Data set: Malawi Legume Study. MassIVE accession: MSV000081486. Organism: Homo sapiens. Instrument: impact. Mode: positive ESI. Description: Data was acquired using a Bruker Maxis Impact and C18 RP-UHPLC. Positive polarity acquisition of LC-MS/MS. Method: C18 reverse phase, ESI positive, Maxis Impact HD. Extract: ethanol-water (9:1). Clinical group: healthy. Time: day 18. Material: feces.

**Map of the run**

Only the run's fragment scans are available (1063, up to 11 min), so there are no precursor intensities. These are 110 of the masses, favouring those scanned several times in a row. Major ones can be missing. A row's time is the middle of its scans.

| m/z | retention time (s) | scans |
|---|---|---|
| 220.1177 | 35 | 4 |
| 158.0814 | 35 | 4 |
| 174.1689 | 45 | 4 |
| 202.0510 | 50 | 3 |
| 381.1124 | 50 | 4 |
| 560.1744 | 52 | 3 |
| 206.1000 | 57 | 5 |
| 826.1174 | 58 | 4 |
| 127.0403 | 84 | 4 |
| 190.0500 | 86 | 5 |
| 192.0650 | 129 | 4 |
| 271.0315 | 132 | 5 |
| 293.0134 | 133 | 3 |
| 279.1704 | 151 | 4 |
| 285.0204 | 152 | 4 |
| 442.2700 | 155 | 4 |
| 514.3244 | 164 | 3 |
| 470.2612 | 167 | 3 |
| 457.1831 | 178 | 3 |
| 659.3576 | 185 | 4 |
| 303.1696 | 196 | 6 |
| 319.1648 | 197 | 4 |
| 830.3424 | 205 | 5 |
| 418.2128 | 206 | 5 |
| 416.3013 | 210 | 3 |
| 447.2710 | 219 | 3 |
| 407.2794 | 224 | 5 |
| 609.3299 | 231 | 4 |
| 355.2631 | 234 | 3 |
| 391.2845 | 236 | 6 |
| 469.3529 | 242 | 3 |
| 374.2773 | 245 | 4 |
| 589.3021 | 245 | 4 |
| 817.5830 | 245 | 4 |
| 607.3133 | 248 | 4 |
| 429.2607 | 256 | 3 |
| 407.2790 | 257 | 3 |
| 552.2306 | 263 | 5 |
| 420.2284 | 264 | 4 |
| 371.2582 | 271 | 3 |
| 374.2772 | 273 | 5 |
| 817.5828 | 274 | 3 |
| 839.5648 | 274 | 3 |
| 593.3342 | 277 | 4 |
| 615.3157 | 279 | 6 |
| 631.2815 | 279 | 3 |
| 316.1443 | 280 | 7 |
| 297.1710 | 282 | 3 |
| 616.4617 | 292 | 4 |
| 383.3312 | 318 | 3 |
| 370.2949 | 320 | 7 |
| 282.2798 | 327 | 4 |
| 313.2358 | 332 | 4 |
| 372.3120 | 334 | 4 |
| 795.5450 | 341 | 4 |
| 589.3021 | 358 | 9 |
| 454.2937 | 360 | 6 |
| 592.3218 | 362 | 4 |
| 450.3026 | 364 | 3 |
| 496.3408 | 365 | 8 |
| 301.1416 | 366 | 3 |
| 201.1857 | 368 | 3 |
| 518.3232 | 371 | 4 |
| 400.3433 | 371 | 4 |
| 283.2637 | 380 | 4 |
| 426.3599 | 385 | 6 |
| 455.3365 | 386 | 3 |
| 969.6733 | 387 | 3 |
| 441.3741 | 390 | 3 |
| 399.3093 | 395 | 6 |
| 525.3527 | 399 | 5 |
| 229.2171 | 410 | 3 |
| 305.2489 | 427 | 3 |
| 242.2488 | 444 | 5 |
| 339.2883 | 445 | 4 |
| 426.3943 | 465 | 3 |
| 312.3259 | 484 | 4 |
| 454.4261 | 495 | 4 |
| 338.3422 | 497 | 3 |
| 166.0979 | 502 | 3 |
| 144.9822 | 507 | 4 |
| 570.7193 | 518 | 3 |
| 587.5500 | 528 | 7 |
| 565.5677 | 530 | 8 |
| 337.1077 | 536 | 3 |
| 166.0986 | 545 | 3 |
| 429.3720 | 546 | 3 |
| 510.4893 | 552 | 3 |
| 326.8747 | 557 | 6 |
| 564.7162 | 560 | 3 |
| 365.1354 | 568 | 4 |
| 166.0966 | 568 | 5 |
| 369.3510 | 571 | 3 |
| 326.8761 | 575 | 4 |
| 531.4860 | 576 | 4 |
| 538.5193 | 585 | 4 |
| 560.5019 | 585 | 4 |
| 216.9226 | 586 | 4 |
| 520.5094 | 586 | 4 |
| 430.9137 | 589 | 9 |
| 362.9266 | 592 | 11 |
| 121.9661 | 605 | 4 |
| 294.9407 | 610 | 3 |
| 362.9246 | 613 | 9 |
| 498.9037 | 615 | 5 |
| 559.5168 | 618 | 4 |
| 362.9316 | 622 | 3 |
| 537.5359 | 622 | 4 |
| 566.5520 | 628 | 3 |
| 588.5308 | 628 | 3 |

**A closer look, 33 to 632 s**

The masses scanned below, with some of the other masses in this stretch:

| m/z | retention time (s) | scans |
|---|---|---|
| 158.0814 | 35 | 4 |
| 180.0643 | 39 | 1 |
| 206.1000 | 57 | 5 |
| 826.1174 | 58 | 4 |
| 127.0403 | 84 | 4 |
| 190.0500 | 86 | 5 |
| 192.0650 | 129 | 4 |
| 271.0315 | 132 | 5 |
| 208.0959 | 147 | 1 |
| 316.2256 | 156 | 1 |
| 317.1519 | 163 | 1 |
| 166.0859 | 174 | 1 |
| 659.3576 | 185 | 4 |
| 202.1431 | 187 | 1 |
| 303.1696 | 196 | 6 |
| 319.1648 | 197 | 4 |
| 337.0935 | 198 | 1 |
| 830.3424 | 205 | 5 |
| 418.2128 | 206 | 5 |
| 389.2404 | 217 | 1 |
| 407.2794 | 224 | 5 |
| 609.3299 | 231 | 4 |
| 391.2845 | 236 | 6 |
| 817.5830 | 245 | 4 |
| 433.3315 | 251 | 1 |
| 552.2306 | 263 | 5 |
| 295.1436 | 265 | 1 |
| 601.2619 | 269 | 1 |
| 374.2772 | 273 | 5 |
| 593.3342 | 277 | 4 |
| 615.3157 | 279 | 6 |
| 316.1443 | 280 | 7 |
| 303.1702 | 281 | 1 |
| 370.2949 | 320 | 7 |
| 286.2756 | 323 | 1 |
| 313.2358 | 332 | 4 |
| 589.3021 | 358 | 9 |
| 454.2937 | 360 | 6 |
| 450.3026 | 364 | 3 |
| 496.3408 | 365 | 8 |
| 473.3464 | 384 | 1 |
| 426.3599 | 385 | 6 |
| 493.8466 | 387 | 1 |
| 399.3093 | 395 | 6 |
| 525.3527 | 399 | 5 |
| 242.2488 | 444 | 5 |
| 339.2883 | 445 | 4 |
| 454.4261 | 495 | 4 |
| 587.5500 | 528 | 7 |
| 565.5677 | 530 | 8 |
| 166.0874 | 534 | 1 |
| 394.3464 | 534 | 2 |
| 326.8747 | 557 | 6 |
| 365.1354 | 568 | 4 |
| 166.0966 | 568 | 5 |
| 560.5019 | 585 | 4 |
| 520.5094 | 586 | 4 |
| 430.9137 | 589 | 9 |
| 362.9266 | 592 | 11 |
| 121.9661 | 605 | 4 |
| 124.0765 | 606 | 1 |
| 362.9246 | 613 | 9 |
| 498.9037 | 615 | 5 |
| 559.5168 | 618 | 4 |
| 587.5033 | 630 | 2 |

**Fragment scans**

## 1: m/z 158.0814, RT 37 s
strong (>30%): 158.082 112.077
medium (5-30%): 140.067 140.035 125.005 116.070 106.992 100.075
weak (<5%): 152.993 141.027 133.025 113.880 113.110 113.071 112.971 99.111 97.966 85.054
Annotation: Peaks explained: 116.070 C5H10NO2+, 112.077 C6H10NO+, 100.075 C5H10NO+. [M+H]+ of C7H11NO3: N-acetylproline, CC(=O)N1CCCC1C(=O)O. Estimated probability 0.92. Class: Carboxylic acids and derivatives.
Chance of each structure for C7H11NO3 [M+H]+: N-acetylproline, CC(=O)N1CCCC1C(=O)O (0.92); not listed (0.08)

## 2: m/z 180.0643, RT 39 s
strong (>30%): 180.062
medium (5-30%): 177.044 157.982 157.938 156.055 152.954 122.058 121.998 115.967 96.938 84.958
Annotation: Appears at about the same time as scan 1, and together they fit one molecule, C7H11NO3, as [M+H]+ there and [M+Na]+ here. That would make the ion C7H11NNaO3+.

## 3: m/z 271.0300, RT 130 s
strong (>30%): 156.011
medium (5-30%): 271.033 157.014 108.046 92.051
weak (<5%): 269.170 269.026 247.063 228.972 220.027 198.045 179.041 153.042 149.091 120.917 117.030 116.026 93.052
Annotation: Fragment formulas: 156.011 C6H6NO2S+, 92.051 C6H6N+. [M+H]+ of C9H10N4O2S2, probably sulfamethizole, Cc1nnc(NS(=O)(=O)c2ccc(N)cc2)s1. Estimated probability 0.90. Class: Benzene and substituted derivatives.
Chance of each structure for C9H10N4O2S2 [M+H]+: sulfamethizole, Cc1nnc(NS(=O)(=O)c2ccc(N)cc2)s1 (0.90); not listed (0.10)

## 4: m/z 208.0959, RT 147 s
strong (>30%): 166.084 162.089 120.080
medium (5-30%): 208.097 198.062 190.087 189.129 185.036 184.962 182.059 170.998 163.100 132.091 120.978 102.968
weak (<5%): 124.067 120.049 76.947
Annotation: Neutral losses: CH2O2 to 162.089. [M+H]+ of C11H13NO3, probably N-acetylphenylalanine, CC(=O)NC(Cc1ccccc1)C(=O)O.

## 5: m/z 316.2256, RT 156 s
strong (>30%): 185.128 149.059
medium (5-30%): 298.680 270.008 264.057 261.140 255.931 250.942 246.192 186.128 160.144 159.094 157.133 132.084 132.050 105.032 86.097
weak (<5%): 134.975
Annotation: Likely formula C15H29N3O4 ([M+H]+, ion C15H30N3O4+). A better scan would help confirm this. Estimated probability 0.72.
Chance of each structure for C15H29N3O4 [M+H]+: Ala-Leu-Leu, CC(C)CC(NC(=O)C(CC(C)C)NC(=O)C(C)N)C(=O)O (0.09); Ala-Leu-Ile, CCC(C)C(NC(=O)C(CC(C)C)NC(=O)C(C)N)C(=O)O (0.04); Ala-Ile-Ile, CCC(C)C(NC(=O)C(NC(=O)C(C)N)C(C)CC)C(=O)O (0.03); Ala-Ile-Leu, CCC(C)C(NC(=O)C(C)N)C(=O)NC(CC(C)C)C(=O)O (0.03); not listed (0.81)

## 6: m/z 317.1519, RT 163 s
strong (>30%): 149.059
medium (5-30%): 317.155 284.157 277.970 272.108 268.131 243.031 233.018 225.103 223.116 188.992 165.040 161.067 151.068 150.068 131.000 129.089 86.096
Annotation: Likely formula C17H20N2O4 ([M+H]+, ion C17H21N2O4+). A better scan would help confirm this. Estimated probability 0.75.

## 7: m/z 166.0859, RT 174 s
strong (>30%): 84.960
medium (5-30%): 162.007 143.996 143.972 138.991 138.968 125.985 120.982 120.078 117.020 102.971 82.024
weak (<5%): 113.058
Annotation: Composition C9H12NO2+; not identified further. Some main peaks are unassigned, so the spectrum may be mixed.

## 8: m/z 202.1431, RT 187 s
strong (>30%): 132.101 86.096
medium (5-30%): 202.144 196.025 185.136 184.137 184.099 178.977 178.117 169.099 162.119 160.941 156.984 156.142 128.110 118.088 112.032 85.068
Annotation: Likely formula C10H19NO3 ([M+H]+, ion C10H20NO3+). Estimated probability 0.89. Class: Carboxylic acids and derivatives. A better scan would help confirm this.

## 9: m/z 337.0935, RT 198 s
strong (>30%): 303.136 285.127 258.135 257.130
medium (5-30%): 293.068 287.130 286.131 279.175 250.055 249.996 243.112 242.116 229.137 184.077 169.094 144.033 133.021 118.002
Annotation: No confident formula. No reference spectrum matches.

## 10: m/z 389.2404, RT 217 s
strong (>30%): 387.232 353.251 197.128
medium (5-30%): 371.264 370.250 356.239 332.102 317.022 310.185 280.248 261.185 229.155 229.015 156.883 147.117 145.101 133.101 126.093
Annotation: Fragments with one fitting formula: 147.117 C11H15+, 145.101 C11H13+, 133.101 C10H13+. No confident formula. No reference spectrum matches.

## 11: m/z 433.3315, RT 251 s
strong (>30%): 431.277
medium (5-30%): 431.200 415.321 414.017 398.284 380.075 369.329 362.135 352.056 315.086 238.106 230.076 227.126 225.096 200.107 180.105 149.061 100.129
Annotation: Fragments: 415.321 C27H43O3+, 149.061 C9H9O2+. Best ion formula, uncertain: C27H45O4+. Some main peaks are unassigned, so the spectrum may be mixed.

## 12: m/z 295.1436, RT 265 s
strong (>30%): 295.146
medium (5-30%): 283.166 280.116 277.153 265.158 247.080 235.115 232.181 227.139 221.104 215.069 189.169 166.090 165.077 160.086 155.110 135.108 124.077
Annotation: Best ion formula, uncertain: C18H19N2O2+. A better scan would help confirm this.

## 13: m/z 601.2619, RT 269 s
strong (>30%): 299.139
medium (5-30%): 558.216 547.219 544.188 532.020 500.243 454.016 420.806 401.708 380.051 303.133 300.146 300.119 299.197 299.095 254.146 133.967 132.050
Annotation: Best ion formula, uncertain: C33H37N4O7+. A better scan would help confirm this. Estimated probability 0.63.

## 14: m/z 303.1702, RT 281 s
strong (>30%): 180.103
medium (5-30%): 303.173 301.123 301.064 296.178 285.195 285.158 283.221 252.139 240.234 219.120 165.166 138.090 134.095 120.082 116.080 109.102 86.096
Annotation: Fragment formulas: 285.158 C17H21N2O2+, 180.103 C10H14NO2+, 120.082 C8H10N+. Best ion formula, uncertain: C17H23N2O3+. Estimated probability 0.62.

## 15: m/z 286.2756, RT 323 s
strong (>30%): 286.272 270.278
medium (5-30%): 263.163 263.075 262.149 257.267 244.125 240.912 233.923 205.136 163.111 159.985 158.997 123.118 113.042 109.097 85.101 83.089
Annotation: Best ion formula, uncertain: C17H36NO2+.

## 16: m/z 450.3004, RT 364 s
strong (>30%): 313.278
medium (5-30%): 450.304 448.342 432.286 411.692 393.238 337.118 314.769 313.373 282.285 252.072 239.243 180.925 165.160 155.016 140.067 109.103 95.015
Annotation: Best ion formula, uncertain: C22H45NO6P+. A better scan would help confirm this. Some main peaks are unassigned, so the spectrum may be mixed.

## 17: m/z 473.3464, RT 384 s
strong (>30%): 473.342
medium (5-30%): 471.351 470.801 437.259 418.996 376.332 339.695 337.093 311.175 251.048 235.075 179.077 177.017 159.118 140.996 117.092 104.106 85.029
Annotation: Fragments with one fitting formula: 159.118 C12H15+, 117.092 C6H13O2+, 104.106 C5H14NO+, 85.029 C4H5O2+. Commonly read as 104.106 (choline), though other structures fit. No confident formula. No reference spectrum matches.

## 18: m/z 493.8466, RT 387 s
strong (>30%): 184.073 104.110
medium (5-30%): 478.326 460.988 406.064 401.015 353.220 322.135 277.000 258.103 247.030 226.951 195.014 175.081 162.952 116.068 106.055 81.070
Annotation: Fragments with one fitting formula: 81.070 C6H9+. No confident formula. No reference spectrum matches.

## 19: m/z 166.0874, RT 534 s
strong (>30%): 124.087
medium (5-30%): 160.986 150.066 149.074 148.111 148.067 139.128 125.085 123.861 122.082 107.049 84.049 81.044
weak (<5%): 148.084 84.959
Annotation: Formula candidates: C9H12NO2+ 0.29. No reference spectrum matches.

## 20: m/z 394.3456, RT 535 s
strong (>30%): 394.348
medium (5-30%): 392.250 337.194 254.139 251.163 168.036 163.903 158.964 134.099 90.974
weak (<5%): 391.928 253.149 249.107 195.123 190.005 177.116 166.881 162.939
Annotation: Composition C28H44N+; not identified further. A better scan would help confirm this.

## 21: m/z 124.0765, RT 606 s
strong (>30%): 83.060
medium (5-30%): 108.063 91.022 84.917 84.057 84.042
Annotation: Best ion formula, uncertain: C7H10NO+. A better scan would help confirm this.

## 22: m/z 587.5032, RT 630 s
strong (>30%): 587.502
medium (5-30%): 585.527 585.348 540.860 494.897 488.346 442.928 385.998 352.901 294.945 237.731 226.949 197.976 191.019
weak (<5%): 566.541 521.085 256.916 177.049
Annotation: Best ion formula, uncertain: C36H68NaO4+. This ion alone may not settle the call.

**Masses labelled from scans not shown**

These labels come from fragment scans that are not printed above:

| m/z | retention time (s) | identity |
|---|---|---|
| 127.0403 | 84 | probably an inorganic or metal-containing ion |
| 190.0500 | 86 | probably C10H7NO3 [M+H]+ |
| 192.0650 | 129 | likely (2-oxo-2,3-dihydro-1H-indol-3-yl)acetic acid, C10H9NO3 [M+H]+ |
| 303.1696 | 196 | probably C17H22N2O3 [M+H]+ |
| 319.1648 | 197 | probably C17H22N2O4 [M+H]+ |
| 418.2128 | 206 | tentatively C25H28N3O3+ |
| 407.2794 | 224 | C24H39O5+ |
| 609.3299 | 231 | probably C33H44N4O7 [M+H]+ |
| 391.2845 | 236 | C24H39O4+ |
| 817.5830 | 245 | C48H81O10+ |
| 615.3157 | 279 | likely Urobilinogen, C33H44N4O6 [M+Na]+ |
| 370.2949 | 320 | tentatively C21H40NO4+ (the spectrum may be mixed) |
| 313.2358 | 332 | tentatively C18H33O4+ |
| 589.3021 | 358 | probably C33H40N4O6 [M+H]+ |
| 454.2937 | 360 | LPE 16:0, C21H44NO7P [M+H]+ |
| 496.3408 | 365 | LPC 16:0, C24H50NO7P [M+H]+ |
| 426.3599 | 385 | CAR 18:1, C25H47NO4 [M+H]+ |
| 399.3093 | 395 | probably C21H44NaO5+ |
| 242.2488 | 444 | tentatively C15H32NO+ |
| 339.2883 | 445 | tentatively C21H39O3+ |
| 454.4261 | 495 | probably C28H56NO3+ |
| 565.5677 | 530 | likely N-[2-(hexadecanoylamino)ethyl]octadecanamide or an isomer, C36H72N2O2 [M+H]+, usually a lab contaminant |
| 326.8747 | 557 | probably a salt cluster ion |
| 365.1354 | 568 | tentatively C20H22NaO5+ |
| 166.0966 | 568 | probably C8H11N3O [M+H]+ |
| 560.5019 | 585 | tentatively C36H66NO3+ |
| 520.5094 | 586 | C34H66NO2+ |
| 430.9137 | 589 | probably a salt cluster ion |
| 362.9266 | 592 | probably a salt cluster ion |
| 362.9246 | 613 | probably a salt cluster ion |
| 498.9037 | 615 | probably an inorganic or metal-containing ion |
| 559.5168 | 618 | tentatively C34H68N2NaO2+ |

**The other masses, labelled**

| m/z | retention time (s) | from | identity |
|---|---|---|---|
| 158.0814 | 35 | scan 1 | N-acetylproline, C7H11NO3 [M+H]+ |
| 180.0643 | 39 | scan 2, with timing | probably [M+Na]+ of the molecule that gives 158.0814 (N-acetylproline) |
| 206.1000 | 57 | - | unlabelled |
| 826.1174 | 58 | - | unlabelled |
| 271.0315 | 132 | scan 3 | likely sulfamethizole, C9H10N4O2S2 [M+H]+, often an added standard |
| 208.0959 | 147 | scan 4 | likely N-acetylphenylalanine, C11H13NO3 [M+H]+ |
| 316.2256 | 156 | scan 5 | probably C15H29N3O4 [M+H]+ |
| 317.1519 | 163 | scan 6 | probably C17H20N2O4 [M+H]+ |
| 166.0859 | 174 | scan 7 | probably C9H12NO2+ (the spectrum may be mixed) |
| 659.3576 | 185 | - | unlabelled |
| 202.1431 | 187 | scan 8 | probably C10H19NO3 [M+H]+ |
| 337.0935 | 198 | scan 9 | unlabelled |
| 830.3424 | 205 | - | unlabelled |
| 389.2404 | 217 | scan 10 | unlabelled |
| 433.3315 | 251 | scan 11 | tentatively C27H45O4+ (the spectrum may be mixed) |
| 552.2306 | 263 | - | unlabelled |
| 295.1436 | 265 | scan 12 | tentatively C18H19N2O2+ |
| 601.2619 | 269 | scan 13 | tentatively C33H37N4O7+ |
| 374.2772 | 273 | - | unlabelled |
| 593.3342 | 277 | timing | probably [M+H]+ of the molecule that gives 615.3157 (likely Urobilinogen) |
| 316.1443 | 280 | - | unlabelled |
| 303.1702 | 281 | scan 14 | tentatively C17H23N2O3+ |
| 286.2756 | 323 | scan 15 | tentatively C17H36NO2+ |
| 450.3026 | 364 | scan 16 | tentatively C22H45NO6P+ (the spectrum may be mixed) |
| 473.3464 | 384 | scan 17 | unlabelled |
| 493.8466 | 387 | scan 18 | unlabelled |
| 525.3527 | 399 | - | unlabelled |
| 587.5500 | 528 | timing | probably [M+Na]+ of the molecule that gives 565.5677 (likely N-[2-(hexadecanoylamino)ethyl]octadecanamide or an isomer), usually a lab contaminant |
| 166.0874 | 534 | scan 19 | unlabelled |
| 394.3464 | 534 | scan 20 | probably C28H44N+ |
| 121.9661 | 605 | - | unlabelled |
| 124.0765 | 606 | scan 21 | tentatively C7H10NO+ |
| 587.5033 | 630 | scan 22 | tentatively C36H68NaO4+ |

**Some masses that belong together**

- At 35 s, 2 masses probably come from one molecule, N-acetylproline (C7H11NO3): 158.0814 [M+H]+ and 180.0643 [M+Na]+.
- At 279 s, 2 masses probably come from one molecule, likely Urobilinogen (C33H44N4O6): 615.3157 [M+Na]+ and 593.3342 [M+H]+.
- At 530 s, 2 masses probably come from one molecule, likely N-[2-(hexadecanoylamino)ethyl]octadecanamide or an isomer (C36H72N2O2), usually a lab contaminant: 565.5677 [M+H]+ and 587.5500 [M+Na]+.